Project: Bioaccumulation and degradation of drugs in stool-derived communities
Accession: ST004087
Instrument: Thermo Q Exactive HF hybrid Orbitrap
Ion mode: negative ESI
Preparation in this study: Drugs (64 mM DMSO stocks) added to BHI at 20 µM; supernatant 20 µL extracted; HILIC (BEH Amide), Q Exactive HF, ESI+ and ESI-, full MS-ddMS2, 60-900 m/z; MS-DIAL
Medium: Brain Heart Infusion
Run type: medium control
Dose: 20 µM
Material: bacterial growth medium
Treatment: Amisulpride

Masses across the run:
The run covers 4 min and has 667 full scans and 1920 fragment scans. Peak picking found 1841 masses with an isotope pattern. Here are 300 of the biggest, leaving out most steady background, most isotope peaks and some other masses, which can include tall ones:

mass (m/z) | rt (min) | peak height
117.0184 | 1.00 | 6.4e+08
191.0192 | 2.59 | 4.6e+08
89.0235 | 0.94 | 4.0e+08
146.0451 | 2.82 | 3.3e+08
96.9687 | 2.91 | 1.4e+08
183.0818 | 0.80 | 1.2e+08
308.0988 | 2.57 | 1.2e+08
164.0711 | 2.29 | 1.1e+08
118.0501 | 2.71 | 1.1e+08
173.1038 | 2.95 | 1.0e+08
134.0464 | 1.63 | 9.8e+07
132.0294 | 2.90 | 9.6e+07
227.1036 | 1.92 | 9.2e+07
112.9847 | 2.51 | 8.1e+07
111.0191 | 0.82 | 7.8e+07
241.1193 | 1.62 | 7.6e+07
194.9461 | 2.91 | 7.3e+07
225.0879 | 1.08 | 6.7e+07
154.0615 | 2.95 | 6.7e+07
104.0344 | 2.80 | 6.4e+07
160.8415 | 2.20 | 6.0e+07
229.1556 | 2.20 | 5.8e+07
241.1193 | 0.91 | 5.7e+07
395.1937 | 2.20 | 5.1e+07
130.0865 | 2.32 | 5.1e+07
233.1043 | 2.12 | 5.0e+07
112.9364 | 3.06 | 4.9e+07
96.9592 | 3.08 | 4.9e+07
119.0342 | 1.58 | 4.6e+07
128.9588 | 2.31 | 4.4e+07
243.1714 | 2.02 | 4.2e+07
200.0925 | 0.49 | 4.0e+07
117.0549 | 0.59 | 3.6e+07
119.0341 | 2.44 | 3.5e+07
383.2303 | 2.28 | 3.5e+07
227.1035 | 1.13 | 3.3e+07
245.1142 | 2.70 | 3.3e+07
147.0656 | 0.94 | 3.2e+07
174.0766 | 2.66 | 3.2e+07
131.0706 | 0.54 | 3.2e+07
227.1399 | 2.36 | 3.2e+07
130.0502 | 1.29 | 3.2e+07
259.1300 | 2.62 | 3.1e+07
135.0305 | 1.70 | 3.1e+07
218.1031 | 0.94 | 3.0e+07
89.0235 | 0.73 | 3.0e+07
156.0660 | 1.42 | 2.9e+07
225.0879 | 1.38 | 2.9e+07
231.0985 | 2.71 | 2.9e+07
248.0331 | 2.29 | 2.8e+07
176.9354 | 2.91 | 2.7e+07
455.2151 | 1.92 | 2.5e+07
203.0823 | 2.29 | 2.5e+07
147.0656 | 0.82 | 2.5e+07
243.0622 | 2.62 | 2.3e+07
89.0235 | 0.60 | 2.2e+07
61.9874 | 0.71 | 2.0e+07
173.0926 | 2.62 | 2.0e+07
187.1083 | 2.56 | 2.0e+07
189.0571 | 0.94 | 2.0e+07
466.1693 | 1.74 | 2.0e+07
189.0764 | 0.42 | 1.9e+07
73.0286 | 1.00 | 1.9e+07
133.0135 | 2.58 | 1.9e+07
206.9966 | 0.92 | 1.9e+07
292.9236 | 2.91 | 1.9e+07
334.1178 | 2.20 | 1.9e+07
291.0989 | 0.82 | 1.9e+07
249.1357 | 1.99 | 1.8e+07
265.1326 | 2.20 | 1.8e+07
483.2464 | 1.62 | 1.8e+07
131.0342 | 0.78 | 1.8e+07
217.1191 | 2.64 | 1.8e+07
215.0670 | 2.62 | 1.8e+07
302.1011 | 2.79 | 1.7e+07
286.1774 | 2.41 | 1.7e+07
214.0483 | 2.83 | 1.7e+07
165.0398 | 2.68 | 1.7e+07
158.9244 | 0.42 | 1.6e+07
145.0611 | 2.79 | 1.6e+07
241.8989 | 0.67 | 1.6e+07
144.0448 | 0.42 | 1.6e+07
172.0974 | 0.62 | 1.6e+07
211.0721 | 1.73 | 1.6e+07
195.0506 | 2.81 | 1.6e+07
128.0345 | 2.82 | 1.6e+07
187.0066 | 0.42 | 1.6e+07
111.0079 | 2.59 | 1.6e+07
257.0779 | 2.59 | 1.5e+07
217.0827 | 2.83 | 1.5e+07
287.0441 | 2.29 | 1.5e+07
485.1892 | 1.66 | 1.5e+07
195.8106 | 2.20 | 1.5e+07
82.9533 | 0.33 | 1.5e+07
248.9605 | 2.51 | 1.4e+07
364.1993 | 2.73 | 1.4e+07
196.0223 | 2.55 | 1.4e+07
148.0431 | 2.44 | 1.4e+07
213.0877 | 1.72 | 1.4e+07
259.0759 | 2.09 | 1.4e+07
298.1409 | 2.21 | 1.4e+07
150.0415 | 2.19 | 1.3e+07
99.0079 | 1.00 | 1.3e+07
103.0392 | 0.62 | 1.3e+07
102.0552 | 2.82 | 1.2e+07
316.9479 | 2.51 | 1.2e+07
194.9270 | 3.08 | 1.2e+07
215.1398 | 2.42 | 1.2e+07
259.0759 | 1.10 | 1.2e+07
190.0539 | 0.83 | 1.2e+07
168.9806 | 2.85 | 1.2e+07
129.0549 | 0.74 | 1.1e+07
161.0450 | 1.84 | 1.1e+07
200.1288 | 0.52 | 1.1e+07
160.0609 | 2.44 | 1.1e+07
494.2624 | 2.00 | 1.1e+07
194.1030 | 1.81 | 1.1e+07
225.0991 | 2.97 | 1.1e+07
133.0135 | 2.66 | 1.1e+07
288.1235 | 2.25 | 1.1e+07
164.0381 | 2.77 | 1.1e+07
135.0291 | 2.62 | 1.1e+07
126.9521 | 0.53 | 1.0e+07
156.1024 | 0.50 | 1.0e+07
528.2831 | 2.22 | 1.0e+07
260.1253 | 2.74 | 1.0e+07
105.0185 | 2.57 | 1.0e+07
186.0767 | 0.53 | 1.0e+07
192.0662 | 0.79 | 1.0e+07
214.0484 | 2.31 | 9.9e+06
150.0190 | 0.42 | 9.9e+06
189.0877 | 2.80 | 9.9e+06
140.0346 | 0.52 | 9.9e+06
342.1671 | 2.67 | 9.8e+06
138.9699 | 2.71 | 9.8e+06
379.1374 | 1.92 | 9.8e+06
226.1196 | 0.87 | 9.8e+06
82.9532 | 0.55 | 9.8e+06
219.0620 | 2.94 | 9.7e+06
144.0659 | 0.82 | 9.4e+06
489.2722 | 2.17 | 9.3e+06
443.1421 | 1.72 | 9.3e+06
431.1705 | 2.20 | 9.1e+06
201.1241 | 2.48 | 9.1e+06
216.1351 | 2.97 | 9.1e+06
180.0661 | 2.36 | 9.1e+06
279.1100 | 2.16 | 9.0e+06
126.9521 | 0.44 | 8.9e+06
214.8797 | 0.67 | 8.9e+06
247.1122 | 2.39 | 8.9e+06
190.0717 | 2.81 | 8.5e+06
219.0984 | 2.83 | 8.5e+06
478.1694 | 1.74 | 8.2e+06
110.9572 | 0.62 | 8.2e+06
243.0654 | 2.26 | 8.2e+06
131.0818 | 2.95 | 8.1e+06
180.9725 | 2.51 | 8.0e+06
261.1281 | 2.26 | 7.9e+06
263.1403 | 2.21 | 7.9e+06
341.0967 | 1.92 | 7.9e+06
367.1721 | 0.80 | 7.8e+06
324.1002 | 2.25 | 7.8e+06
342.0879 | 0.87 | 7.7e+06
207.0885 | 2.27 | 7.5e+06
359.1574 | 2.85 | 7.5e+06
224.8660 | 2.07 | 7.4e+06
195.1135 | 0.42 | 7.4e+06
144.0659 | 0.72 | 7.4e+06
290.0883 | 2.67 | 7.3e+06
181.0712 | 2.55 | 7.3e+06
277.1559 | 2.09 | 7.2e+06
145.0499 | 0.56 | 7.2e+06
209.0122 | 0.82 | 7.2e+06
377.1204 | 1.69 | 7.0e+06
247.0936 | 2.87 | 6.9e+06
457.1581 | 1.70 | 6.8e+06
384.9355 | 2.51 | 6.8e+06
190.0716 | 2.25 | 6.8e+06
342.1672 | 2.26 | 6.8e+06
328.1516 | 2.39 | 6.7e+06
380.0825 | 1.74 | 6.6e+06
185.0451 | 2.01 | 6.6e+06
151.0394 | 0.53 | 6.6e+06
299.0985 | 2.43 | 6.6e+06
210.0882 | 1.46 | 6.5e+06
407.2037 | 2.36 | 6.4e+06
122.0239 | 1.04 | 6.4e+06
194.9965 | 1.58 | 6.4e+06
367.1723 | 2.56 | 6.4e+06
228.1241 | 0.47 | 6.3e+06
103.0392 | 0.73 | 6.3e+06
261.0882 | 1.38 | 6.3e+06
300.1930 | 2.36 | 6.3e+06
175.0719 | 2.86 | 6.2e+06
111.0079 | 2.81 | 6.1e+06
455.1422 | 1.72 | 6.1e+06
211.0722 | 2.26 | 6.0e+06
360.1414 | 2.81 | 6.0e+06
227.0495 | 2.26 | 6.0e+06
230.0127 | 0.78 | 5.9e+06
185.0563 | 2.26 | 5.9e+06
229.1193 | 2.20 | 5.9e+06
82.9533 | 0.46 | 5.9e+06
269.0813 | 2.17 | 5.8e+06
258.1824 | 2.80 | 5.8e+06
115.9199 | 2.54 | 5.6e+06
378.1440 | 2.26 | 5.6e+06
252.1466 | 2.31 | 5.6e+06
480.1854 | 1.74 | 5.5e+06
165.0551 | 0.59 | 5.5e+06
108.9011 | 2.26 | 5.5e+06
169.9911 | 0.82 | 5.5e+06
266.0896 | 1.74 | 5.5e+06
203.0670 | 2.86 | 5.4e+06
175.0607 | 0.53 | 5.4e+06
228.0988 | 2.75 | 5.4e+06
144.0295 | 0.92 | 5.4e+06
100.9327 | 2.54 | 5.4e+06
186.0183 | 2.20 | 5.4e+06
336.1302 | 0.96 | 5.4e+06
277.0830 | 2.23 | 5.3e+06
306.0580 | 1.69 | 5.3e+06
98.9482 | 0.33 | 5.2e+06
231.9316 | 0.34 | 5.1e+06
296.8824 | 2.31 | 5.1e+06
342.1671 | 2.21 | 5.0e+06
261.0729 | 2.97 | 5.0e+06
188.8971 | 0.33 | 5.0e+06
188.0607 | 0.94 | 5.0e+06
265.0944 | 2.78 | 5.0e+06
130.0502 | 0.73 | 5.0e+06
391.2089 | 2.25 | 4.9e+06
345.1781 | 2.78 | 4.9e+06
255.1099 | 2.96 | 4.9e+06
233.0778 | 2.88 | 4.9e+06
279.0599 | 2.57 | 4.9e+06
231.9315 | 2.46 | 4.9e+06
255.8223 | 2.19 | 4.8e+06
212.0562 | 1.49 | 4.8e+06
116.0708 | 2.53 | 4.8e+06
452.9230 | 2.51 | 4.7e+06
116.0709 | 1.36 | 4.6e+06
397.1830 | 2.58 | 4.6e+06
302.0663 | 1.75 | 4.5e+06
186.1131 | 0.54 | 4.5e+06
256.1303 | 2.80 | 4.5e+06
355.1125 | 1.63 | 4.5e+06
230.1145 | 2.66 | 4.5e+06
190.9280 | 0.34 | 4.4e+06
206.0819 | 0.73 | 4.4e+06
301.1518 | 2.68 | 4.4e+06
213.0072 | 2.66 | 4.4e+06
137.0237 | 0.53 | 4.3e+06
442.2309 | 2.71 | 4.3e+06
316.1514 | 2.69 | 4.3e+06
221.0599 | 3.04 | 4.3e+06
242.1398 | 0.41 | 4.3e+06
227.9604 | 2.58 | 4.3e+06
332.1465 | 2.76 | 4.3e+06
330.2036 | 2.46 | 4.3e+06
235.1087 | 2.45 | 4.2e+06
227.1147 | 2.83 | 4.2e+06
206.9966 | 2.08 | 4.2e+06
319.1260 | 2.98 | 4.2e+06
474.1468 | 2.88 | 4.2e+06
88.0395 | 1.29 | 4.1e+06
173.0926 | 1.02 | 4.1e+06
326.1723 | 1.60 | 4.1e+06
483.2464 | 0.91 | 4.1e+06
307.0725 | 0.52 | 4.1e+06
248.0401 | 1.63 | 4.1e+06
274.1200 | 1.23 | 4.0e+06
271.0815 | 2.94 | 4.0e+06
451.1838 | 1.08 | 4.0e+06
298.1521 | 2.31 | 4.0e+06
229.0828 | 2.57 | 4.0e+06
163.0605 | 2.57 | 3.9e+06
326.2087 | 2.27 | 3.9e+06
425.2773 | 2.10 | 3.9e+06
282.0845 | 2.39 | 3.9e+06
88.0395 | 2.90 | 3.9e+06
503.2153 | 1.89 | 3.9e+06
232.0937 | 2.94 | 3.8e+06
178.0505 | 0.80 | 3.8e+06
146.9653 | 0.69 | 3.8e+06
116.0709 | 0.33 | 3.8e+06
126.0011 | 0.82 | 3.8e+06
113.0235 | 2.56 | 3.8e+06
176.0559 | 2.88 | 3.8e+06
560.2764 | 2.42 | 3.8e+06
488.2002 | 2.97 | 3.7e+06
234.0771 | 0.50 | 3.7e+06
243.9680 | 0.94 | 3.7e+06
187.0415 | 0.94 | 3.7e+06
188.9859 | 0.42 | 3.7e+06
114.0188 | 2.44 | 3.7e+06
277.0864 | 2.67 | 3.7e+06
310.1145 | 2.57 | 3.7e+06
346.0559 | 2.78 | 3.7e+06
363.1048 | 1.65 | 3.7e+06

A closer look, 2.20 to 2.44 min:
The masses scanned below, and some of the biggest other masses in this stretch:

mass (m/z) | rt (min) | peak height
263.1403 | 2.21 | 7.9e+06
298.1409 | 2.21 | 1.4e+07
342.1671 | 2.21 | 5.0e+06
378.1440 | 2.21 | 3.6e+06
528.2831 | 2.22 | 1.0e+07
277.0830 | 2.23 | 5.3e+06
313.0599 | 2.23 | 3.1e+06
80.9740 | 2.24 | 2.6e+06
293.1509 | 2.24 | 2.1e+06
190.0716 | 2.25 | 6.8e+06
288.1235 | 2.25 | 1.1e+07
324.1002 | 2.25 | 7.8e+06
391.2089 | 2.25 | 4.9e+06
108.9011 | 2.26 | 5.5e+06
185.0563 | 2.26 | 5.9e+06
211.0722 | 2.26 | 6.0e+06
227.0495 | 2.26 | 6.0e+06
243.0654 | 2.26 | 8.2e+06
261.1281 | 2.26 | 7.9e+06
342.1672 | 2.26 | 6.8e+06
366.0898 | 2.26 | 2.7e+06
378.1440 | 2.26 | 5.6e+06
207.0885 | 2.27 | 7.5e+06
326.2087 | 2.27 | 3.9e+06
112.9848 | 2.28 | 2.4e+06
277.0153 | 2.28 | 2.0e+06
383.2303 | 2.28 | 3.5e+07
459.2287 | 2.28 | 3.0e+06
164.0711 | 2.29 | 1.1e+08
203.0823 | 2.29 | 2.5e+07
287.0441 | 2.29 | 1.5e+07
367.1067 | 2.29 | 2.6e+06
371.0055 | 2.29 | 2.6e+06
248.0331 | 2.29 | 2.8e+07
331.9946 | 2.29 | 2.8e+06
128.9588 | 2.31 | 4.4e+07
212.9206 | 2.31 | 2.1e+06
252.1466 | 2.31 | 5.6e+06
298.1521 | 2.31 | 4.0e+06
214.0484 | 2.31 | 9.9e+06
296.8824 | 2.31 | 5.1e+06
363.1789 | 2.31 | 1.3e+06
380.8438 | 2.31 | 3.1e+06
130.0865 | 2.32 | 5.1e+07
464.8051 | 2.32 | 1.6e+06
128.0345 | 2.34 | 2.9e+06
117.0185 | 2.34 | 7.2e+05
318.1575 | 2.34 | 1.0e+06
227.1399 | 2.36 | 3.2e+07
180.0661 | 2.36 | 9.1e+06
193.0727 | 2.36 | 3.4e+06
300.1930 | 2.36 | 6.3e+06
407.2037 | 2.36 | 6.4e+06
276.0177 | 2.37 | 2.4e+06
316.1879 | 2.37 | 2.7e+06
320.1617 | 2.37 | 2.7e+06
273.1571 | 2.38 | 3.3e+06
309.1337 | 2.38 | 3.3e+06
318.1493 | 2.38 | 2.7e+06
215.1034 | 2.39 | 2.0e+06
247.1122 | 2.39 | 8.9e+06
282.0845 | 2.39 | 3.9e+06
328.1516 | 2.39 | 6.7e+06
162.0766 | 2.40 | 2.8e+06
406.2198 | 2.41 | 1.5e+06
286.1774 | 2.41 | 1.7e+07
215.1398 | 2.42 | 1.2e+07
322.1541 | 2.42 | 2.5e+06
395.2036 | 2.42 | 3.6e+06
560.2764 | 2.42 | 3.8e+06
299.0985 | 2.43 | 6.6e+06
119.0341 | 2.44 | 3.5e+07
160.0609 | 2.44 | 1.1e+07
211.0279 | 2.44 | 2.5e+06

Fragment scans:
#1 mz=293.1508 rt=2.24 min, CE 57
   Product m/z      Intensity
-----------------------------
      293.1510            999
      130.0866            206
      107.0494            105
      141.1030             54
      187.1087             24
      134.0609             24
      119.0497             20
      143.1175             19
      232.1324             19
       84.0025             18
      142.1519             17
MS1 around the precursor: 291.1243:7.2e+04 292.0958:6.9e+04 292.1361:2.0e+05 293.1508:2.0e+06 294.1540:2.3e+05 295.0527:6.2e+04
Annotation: [M-H]- of C15H22N2O4; a weak lead is H-Tyr-Leu-OH, CC(C)CC(NC(=O)C(N)Cc1ccc(O)cc1)C(=O)O or something close to it. Class: Carboxylic acids and derivatives.
Peaks: 107.0494 = C7H7O- | 119.0497 = C8H7O- | 130.0866 = C6H12NO2- | 134.0609 = C8H8NO- | 141.1030 = C7H13N2O- | 143.1175 = C7H15N2O- | 187.1087 = C8H15N2O3- | 232.1324 = C14H18NO2- (loss of CH3NO2) | 293.1510 = C15H21N2O4- (precursor)

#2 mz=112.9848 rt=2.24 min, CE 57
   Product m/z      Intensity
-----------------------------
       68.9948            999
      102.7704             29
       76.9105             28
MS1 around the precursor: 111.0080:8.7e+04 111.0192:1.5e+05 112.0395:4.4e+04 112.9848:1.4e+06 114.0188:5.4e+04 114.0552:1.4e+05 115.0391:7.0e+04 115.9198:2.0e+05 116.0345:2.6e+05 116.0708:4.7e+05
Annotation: [M-H]- of C2HF3O2, probably Trifluoroacetic acid, O=C(O)C(F)(F)F. Class: Carboxylic acids and derivatives. This scan alone may not settle the call.
Candidates for C2HF3O2 [M-H]-, with the chance of each: 0.78 Trifluoroacetic acid, O=C(O)C(F)(F)F | 0.22 other
Peaks: 68.9948 = CF3- (loss of CO2)

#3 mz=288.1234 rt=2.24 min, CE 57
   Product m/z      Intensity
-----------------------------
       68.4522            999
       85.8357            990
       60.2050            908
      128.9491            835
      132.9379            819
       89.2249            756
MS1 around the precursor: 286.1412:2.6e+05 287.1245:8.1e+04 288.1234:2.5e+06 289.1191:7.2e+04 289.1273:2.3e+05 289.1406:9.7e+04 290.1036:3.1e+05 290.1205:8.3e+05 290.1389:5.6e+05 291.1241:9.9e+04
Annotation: Ion formula C11H19ClN5O2-; adduct and structure open. Another ion of the same compound would help confirm this. Some main peaks are unassigned, so the spectrum may be mixed.

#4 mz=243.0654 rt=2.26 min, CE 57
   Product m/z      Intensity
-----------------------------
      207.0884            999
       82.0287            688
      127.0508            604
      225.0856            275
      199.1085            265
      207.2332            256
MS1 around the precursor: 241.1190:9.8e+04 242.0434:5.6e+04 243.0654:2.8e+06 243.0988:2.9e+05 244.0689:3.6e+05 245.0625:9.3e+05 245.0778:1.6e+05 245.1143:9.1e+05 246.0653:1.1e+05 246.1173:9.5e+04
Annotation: Best ion formula, uncertain: C9H12ClN4O2-. Class: Carboxylic acids and derivatives.
Candidates for C9H12N4O2 [M+Cl]-, with the chance of each: 0.29 N-(1H-imidazol-5-ylmethyl)-5-oxopyrrolidine-2-carboxamide, O=C1CCC(C(=O)NCc2cnc[nH]2)N1 | 0.19 N-(1H-imidazol-2-ylmethyl)-5-oxopyrrolidine-2-carboxamide, O=C1CCC(C(=O)NCc2ncc[nH]2)N1 | 0.13 5-oxo-N-(1H-pyrazol-5-ylmethyl)pyrrolidine-2-carboxamide, O=C1CCC(C(=O)NCc2ccn[nH]2)N1 | 0.39 other
Peaks: 82.0287 = C4H4NO- | 127.0508 = C5H7N2O2- | 207.0884 = C9H11N4O2- (loss of HCl)

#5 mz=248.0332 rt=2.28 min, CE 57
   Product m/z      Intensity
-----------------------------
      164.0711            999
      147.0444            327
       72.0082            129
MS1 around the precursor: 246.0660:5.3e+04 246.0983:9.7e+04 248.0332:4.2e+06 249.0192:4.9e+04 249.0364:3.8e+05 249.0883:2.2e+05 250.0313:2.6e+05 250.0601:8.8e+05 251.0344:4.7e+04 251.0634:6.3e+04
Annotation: Formula candidates: C9H11ClNO5- 0.19. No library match.

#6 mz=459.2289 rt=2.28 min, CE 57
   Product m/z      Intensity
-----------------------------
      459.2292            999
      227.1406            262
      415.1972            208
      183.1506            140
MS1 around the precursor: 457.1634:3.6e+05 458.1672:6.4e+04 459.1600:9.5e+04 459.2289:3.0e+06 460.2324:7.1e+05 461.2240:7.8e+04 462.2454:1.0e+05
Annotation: C20H35N4O6S-; most likely C20H36N4O6S as [M-H]-. No structure assigned. This scan alone may not settle the call.
Peaks: 183.1506 = C10H19N2O- | 415.1972 = C18H31N4O5S- (loss of C2H4O) | 459.2292 = C20H35N4O6S- (precursor)

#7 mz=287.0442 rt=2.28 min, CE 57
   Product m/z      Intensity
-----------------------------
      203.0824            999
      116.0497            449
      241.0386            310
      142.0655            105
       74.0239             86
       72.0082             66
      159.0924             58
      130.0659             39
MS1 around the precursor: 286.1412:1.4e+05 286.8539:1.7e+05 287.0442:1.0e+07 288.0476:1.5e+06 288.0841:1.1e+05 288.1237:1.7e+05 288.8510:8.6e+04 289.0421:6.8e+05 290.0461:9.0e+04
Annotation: Neutral losses: CH2O2 to 241.0386. Formula candidates: C11H12ClN2O5- 0.26. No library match.

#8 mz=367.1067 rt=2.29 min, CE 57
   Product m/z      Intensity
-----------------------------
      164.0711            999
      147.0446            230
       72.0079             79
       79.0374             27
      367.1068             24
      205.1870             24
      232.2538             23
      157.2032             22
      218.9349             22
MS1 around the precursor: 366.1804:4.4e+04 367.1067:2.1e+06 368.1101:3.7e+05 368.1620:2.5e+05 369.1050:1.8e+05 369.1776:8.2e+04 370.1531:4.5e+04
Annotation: Best ion formula, uncertain: C17H19O9-. This scan alone may not settle the call. Some main peaks are unassigned, so the spectrum may be mixed.

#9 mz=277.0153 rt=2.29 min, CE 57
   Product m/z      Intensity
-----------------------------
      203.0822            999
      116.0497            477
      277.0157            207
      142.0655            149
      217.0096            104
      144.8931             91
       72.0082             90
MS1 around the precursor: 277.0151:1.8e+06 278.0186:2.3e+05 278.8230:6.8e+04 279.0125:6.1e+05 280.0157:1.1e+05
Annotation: No formula scored well. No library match.

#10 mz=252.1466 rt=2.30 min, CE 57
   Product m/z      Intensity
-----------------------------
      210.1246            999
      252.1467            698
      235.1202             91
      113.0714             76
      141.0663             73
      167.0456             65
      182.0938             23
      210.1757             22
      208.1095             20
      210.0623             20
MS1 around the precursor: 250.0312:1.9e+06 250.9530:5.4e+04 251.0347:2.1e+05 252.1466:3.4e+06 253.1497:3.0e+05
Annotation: [M-H]- of C11H19N5O2; a weak lead is Verpacamide A, NC(N)=NCCCC1NC(=O)C2CCCN2C1=O or something close to it. Class: Carboxylic acids and derivatives.
Peaks: 113.0714 = C5H9N2O- | 141.0663 = C6H9N2O2- | 210.1246 = C10H16N3O2- (loss of CH2N2) | 235.1202 = C11H15N4O2- (loss of NH3) | 252.1467 = C11H18N5O2- (precursor)

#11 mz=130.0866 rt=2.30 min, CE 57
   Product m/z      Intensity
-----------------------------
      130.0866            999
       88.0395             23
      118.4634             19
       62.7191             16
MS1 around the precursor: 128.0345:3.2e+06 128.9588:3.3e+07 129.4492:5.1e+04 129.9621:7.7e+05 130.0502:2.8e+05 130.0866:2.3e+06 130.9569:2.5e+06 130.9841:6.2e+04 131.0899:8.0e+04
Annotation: Ion formula C6H12NO2-; adduct and structure open. This scan alone may not settle the call.

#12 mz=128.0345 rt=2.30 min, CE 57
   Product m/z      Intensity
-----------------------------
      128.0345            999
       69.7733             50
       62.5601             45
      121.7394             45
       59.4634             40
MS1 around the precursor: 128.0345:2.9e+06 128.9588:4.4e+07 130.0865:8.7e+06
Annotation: Best ion formula, uncertain: C5H6NO3-. This scan alone may not settle the call.

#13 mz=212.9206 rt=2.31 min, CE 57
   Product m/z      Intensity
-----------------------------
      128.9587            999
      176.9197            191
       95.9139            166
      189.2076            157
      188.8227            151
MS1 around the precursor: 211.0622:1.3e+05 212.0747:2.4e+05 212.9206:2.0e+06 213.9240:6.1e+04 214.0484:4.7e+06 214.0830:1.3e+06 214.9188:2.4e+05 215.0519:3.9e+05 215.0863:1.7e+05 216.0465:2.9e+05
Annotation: Reads as inorganic or metal-containing ion.

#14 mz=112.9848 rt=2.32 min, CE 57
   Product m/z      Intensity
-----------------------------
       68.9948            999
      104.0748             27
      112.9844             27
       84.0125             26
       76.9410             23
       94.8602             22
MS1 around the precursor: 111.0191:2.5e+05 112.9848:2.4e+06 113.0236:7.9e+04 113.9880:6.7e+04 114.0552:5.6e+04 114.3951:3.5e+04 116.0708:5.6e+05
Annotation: [M-H]- of C2HF3O2; best candidate, uncertain: Trifluoroacetic acid, O=C(O)C(F)(F)F.
Candidates for C2HF3O2 [M-H]-, with the chance of each: 0.60 Trifluoroacetic acid, O=C(O)C(F)(F)F | 0.40 other
Peaks: 68.9948 = CF3- (loss of CO2) | 112.9844 = C2F3O2- (precursor)

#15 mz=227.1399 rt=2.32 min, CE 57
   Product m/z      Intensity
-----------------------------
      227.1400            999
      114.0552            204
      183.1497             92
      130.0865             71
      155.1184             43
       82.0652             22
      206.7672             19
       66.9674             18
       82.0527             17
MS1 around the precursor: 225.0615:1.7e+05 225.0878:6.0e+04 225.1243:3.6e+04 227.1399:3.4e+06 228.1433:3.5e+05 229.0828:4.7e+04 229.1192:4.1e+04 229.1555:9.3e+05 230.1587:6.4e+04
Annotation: [M-H]- of C11H20N2O3; a weak lead is H-Ile-Pro-OH, CCC(C)C(N)C(=O)N1CCCC1C(=O)O or something close to it. Class: Carboxylic acids and derivatives.
Peaks: 82.0652 = C5H8N- | 114.0552 = C5H8NO2- | 130.0865 = C6H12NO2- (loss of C5H7NO) | 155.1184 = C8H15N2O- (loss of C3H4O2) | 183.1497 = C10H19N2O- (loss of CO2) | 227.1400 = C11H19N2O3- (precursor)

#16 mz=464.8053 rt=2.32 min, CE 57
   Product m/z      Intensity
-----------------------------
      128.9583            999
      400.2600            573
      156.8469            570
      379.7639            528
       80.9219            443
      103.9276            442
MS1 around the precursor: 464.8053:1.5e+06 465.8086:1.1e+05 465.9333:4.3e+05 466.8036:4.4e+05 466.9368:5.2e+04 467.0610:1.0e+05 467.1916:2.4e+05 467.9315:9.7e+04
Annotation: Reads as inorganic or metal-containing ion.

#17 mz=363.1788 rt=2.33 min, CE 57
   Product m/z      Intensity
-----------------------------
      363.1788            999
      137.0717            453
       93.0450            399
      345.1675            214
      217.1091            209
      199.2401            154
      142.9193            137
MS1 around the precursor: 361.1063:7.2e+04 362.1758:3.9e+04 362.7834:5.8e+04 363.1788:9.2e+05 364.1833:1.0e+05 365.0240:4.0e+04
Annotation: Best ion formula, uncertain: C16H23N6O4-.
Candidates for C16H24N6O4 [M-H]-, with the chance of each: 0.24 CC(C)C(NC(=O)C(Cc1cnc[nH]1)NC(=O)C1CCC(=O)N1)C(N)=O | 0.76 other
Peaks: 93.0450 = C5H5N2- | 137.0717 = C7H9N2O- | 217.1091 = C11H13N4O- | 345.1675 = C16H21N6O3- (loss of H2O) | 363.1788 = C16H23N6O4- (precursor)

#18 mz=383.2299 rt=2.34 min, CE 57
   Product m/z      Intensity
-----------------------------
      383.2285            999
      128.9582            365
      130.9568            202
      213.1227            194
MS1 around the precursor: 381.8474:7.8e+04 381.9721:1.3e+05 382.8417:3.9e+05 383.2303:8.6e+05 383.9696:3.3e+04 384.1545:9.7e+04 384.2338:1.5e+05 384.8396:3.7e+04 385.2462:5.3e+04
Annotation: Ion formula C18H31N4O5-; adduct and structure open. This scan alone may not settle the call.

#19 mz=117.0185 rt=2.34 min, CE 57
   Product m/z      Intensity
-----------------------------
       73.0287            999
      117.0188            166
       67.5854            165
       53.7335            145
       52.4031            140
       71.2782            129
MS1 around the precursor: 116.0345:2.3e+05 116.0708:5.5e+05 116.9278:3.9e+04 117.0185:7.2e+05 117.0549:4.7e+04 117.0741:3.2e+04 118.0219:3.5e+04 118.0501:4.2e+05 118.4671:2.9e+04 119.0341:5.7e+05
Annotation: Ion formula C4H5O4-; adduct and structure open. This scan alone may not settle the call.
Peaks: 73.0287 = C3H5O2- (loss of CO2) | 117.0188 = C4H5O4- (precursor)

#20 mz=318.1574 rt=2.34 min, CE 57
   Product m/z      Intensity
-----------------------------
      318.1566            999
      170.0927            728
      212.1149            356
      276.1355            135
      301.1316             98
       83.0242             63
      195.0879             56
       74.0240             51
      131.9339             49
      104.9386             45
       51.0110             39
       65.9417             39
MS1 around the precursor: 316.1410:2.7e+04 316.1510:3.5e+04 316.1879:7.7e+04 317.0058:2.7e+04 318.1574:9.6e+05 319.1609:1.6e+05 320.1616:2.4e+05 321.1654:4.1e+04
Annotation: [M-H]- of C15H21N5O3; probably N=C(N)NCCCC1NC(=O)C(Cc2ccc(O)cc2)NC1=O or a near isomer. Class: Carboxylic acids and derivatives.
Peaks: 74.0240 = C2H4NO2- | 83.0242 = C3H3N2O- | 170.0927 = C7H12N3O2- | 195.0879 = C8H11N4O2- | 212.1149 = C8H14N5O2- | 276.1355 = C14H18N3O3- (loss of CH2N2) | 318.1566 = C15H20N5O3- (precursor)

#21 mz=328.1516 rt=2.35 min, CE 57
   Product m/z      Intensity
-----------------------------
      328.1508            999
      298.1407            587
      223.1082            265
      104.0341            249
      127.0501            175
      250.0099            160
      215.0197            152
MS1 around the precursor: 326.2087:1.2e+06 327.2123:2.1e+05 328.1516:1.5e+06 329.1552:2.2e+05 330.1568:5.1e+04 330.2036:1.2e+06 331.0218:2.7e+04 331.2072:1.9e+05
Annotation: C14H22N3O6-; most likely C14H23N3O6 as [M-H]-. No structure assigned. This scan alone may not settle the call.
Peaks: 104.0341 = C3H6NO3- | 127.0501 = C5H7N2O2- | 223.1082 = C11H15N2O3- | 298.1407 = C13H20N3O5- (loss of CH2O) | 328.1508 = C14H22N3O6- (precursor)

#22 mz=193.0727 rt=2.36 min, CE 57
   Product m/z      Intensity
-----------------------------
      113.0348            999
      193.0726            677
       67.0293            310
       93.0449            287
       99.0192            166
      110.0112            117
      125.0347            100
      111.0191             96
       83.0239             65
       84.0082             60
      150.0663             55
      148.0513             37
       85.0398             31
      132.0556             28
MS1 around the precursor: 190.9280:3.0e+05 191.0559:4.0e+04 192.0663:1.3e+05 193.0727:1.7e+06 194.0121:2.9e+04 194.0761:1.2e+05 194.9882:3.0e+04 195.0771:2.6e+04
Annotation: [M-H]- of C8H10N4O2; a weak lead is Cyclo(-Gly-His), O=C1CNC(=O)C(Cc2cnc[nH]2)N1 or something close to it. Class: Carboxylic acids and derivatives.
Peaks: 67.0293 = C3H3N2- | 83.0239 = C3H3N2O- | 84.0082 = C3H2NO2- | 93.0449 = C5H5N2- | 99.0192 = C3H3N2O2- (loss of C5H6N2) | 111.0191 = C4H3N2O2- (loss of C4H6N2) | 113.0348 = C4H5N2O2- (loss of C4H4N2) | 125.0347 = C5H5N2O2- (loss of C3H4N2) | 150.0663 = C7H8N3O- (loss of HNCO) | 193.0726 = C8H9N4O2- (precursor)

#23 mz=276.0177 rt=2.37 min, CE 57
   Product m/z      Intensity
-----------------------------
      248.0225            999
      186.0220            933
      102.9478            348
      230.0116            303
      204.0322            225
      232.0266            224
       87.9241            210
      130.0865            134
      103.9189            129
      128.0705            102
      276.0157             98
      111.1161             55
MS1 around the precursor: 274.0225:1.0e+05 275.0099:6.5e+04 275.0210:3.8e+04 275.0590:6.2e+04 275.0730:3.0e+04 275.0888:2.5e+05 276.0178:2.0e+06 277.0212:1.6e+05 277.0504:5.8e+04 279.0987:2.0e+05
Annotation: Best ion formula, uncertain: C9H10NO7S-.
Peaks: 128.0705 = C6H10NO2- | 186.0220 = C7H8NO3S- (loss of C2H2O4) | 204.0322 = C7H10NO4S- (loss of C2O3) | 230.0116 = C8H8NO5S- (loss of CH2O2) | 232.0266 = C8H10NO5S- (loss of CO2) | 248.0225 = C8H10NO6S- (loss of CO) | 276.0157 = C9H10NO7S- (precursor)

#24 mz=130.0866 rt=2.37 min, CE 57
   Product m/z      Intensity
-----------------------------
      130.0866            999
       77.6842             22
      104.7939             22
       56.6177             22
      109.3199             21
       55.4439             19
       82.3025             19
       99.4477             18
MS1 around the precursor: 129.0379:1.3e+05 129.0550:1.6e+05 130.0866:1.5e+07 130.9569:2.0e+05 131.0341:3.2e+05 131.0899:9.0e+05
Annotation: Best ion formula, uncertain: C6H12NO2-. This scan alone may not settle the call.

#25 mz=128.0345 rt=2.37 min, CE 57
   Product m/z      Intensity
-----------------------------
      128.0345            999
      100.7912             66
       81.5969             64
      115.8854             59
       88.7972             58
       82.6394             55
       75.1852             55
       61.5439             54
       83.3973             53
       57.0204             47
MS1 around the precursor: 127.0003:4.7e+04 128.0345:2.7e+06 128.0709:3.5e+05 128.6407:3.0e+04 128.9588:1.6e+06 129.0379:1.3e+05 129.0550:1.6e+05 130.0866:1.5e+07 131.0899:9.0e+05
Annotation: Ion formula C5H6NO3-; adduct and structure open. This scan alone may not settle the call.

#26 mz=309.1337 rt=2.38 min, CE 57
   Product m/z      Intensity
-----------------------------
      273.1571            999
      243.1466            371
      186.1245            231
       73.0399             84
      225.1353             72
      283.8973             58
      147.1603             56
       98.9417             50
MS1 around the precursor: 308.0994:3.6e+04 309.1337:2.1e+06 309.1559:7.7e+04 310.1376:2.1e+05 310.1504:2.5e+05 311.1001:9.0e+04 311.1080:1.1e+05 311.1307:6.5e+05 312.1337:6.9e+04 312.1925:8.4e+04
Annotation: C11H22ClN4O4-; most likely C11H22N4O4 as [M+Cl]-. No structure assigned.
Candidates for C11H22N4O4 [M+Cl]-, with the chance of each: 0.15 CC(C)CC(NC(=O)C(N)CO)C(=O)NCC(N)=O | 0.06 CCC(C)C(NC(=O)C(N)CO)C(=O)NCC(N)=O (in silico) | 0.79 other
Peaks: 73.0399 = C2H5N2O- | 147.1603 = C6H19N4- | 186.1245 = C8H16N3O2- | 243.1466 = C10H19N4O3- (loss of CH3ClO) | 273.1571 = C11H21N4O4- (loss of HCl)

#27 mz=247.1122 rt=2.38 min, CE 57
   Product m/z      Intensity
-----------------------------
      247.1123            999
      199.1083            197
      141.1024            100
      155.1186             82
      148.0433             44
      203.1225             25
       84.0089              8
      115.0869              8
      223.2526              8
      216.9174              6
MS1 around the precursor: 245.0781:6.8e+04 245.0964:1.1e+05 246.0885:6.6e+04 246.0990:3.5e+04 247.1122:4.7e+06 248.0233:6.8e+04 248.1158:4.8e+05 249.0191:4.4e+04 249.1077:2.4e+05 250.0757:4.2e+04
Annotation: [M-H]- of C10H20N2O3S; probably CSCCC(NC(=O)C(N)C(C)C)C(=O)O or a near isomer. Class: Carboxylic acids and derivatives.
Peaks: 84.0089 = C3H2NO2- | 115.0869 = C5H11N2O- | 141.1024 = C7H13N2O- | 148.0433 = C5H10NO2S- (loss of C5H9NO) | 155.1186 = C8H15N2O- (loss of C2H4O2S) | 199.1083 = C9H15N2O3- (loss of CH4S) | 203.1225 = C9H19N2OS- (loss of CO2) | 247.1123 = C10H19N2O3S- (precursor)

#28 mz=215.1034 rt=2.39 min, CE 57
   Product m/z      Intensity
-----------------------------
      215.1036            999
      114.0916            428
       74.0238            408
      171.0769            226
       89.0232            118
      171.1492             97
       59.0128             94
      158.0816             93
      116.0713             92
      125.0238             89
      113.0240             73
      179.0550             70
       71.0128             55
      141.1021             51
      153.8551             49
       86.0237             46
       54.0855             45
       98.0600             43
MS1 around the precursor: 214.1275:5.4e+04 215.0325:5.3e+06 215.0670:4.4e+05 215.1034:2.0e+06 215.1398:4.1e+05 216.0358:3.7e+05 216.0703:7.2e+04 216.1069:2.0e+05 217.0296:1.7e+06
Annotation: C9H15N2O4-; most likely C9H16N2O4 as [M-H]-. No structure assigned. Class: Carboxylic acids and derivatives. The spectrum may be mixed.
Peaks: 59.0128 = C2H3O2- | 71.0128 = C3H3O2- | 74.0238 = C2H4NO2- | 86.0237 = C3H4NO2- | 89.0232 = C3H5O3- | 98.0600 = C5H8NO- | 113.0240 = C5H5O3- | 114.0916 = C6H12NO- | 116.0713 = C5H10NO2- (loss of C4H5NO2) | 125.0238 = C6H5O3- (loss of C3H10N2O) | 141.1021 = C7H13N2O- (loss of C2H2O3) | 158.0816 = C7H12NO3- (loss of C2H3NO) | 171.0769 = C7H11N2O3- (loss of C2H4O) | 215.1036 = C9H15N2O4- (precursor)

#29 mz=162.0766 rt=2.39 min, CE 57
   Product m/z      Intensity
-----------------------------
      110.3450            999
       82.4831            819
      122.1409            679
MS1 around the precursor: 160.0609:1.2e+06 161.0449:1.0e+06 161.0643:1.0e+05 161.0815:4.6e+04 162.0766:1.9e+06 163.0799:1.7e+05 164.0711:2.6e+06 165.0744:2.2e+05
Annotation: Best ion formula, uncertain: C6H12NO4-. Another ion of the same compound would help confirm this. Some main peaks are unassigned, so the spectrum may be mixed.

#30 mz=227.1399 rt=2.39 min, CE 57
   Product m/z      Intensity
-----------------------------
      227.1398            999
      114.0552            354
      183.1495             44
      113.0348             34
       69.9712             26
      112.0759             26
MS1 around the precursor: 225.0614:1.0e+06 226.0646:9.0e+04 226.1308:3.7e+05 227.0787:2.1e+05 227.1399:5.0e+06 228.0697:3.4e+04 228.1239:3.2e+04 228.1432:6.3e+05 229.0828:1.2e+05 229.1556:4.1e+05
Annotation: [M-H]- of C11H20N2O3; probably Leucylproline, CC(C)CC(N)C(=O)N1CCCC1C(=O)O or a near isomer. Class: Carboxylic acids and derivatives.
Peaks: 112.0759 = C6H10NO- | 113.0348 = C4H5N2O2- | 114.0552 = C5H8NO2- | 183.1495 = C10H19N2O- (loss of CO2) | 227.1398 = C11H19N2O3- (precursor)

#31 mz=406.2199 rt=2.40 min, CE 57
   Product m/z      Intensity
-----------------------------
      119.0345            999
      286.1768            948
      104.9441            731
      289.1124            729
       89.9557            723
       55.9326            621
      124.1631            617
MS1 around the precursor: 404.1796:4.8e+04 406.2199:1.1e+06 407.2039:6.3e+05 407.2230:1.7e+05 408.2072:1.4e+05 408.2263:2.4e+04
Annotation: Best ion formula, uncertain: C15H37NO9P-. This scan alone may not settle the call. Some main peaks are unassigned, so the spectrum may be mixed.

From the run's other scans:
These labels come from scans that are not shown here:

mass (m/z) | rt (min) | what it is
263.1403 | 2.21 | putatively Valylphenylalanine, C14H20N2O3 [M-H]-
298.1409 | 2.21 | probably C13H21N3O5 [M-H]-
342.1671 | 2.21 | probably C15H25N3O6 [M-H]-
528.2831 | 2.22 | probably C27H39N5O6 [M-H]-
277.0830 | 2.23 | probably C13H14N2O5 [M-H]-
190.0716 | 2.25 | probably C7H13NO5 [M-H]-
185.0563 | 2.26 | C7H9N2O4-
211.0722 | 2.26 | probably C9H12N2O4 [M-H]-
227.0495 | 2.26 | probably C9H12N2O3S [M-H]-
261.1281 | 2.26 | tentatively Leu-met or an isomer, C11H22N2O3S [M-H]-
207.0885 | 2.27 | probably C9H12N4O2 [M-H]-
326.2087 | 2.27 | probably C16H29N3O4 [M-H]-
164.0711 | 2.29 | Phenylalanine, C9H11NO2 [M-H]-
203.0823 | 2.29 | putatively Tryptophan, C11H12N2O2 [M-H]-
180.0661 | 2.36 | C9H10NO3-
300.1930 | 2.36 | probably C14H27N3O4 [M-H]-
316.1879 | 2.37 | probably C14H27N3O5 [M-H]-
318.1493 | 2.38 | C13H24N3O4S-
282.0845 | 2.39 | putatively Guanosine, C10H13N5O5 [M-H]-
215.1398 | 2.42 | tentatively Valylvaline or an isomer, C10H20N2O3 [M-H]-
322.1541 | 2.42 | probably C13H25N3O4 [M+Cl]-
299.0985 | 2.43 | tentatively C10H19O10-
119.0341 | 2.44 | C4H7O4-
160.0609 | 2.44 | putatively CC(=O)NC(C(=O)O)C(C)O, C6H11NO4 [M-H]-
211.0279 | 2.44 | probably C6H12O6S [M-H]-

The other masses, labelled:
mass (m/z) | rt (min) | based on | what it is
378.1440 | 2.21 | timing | probably [M+Cl]- of the molecule that gives 342.1671 (C15H25N3O6)
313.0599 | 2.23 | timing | probably [M+Cl]- of the molecule that gives 277.0830 (C13H14N2O5)
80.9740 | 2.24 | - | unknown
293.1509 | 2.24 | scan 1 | tentatively H-Tyr-Leu-OH or an isomer, C15H22N2O4 [M-H]-
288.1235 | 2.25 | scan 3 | probably C11H19ClN5O2- (the spectrum may be mixed)
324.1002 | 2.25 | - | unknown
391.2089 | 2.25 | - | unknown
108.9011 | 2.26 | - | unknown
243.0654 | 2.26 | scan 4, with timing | probably [M+Cl]- of the molecule that gives 207.0885 (C9H12N4O2)
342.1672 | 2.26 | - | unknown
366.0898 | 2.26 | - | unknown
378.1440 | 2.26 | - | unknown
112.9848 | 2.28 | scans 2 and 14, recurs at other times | likely Trifluoroacetic acid, C2HF3O2 [M-H]-, usually a lab contaminant (perhaps background, or a peak's tail)
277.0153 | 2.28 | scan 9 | unknown
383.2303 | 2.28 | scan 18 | probably C18H31N4O5-
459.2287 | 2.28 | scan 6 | probably C20H36N4O6S [M-H]-
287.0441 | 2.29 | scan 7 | unknown
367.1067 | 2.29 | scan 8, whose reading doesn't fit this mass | unknown
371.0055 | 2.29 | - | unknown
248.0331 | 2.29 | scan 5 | unknown
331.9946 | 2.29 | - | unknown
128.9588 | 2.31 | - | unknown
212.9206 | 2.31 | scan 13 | probably an inorganic or metal-containing ion
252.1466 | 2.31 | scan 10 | tentatively Verpacamide A or an isomer, C11H19N5O2 [M-H]-
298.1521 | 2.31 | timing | probably [M+HCOO]- of the molecule that gives 252.1466 (tentatively Verpacamide A or an isomer)
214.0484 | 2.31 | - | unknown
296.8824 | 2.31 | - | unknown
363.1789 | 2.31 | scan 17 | tentatively C16H23N6O4-
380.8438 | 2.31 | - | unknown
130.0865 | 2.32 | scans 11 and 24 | probably C6H12NO2-
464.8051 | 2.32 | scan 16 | probably an inorganic or metal-containing ion
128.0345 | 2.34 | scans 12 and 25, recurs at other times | tentatively C5H6NO3- (perhaps background, or a peak's tail)
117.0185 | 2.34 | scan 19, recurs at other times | probably C4H5O4- (perhaps background, or a peak's tail)
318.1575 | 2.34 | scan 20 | likely N=C(N)NCCCC1NC(=O)C(Cc2ccc(O)cc2)NC1=O or an isomer, C15H21N5O3 [M-H]-
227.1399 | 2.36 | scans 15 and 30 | likely Leucylproline or an isomer, C11H20N2O3 [M-H]-
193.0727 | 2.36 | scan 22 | tentatively Cyclo(-Gly-His) or an isomer, C8H10N4O2 [M-H]-
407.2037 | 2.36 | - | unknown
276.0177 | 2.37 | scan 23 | tentatively C9H10NO7S-
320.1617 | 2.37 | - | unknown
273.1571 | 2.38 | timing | probably [M-H]- of the molecule that gives 309.1337 (C11H22N4O4)
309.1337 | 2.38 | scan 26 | probably C11H22N4O4 [M+Cl]-
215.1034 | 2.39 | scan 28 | probably C9H16N2O4 [M-H]- (the spectrum may be mixed)
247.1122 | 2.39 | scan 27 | likely CSCCC(NC(=O)C(N)C(C)C)C(=O)O or an isomer, C10H20N2O3S [M-H]-
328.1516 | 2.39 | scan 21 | probably C14H23N3O6 [M-H]-
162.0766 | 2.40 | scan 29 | tentatively C6H12NO4- (the spectrum may be mixed)
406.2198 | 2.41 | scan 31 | tentatively C15H37NO9P- (the spectrum may be mixed)
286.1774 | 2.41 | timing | probably [M-H]- of the molecule that gives 322.1541 (C13H25N3O4)
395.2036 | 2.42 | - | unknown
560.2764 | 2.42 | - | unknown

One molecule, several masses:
- At 2.21 min, 2 masses probably come from one molecule, C15H25N3O6: 342.1671 [M-H]- and 378.1440 [M+Cl]-.
- At 2.23 min, 2 masses probably come from one molecule, C13H14N2O5: 277.0830 [M-H]- and 313.0599 [M+Cl]-.
- At 2.27 min, 2 masses probably come from one molecule, C9H12N4O2: 207.0885 [M-H]- and 243.0654 [M+Cl]-.
- At 2.31 min, 2 masses probably come from one molecule, tentatively Verpacamide A or an isomer (C11H19N5O2): 252.1466 [M-H]- and 298.1521 [M+HCOO]-.
- At 2.38 min, 2 masses probably come from one molecule, C11H22N4O4: 309.1337 [M+Cl]- and 273.1571 [M-H]-.
- At 2.42 min, 2 masses probably come from one molecule, C13H25N3O4: 322.1541 [M+Cl]- and 286.1774 [M-H]-.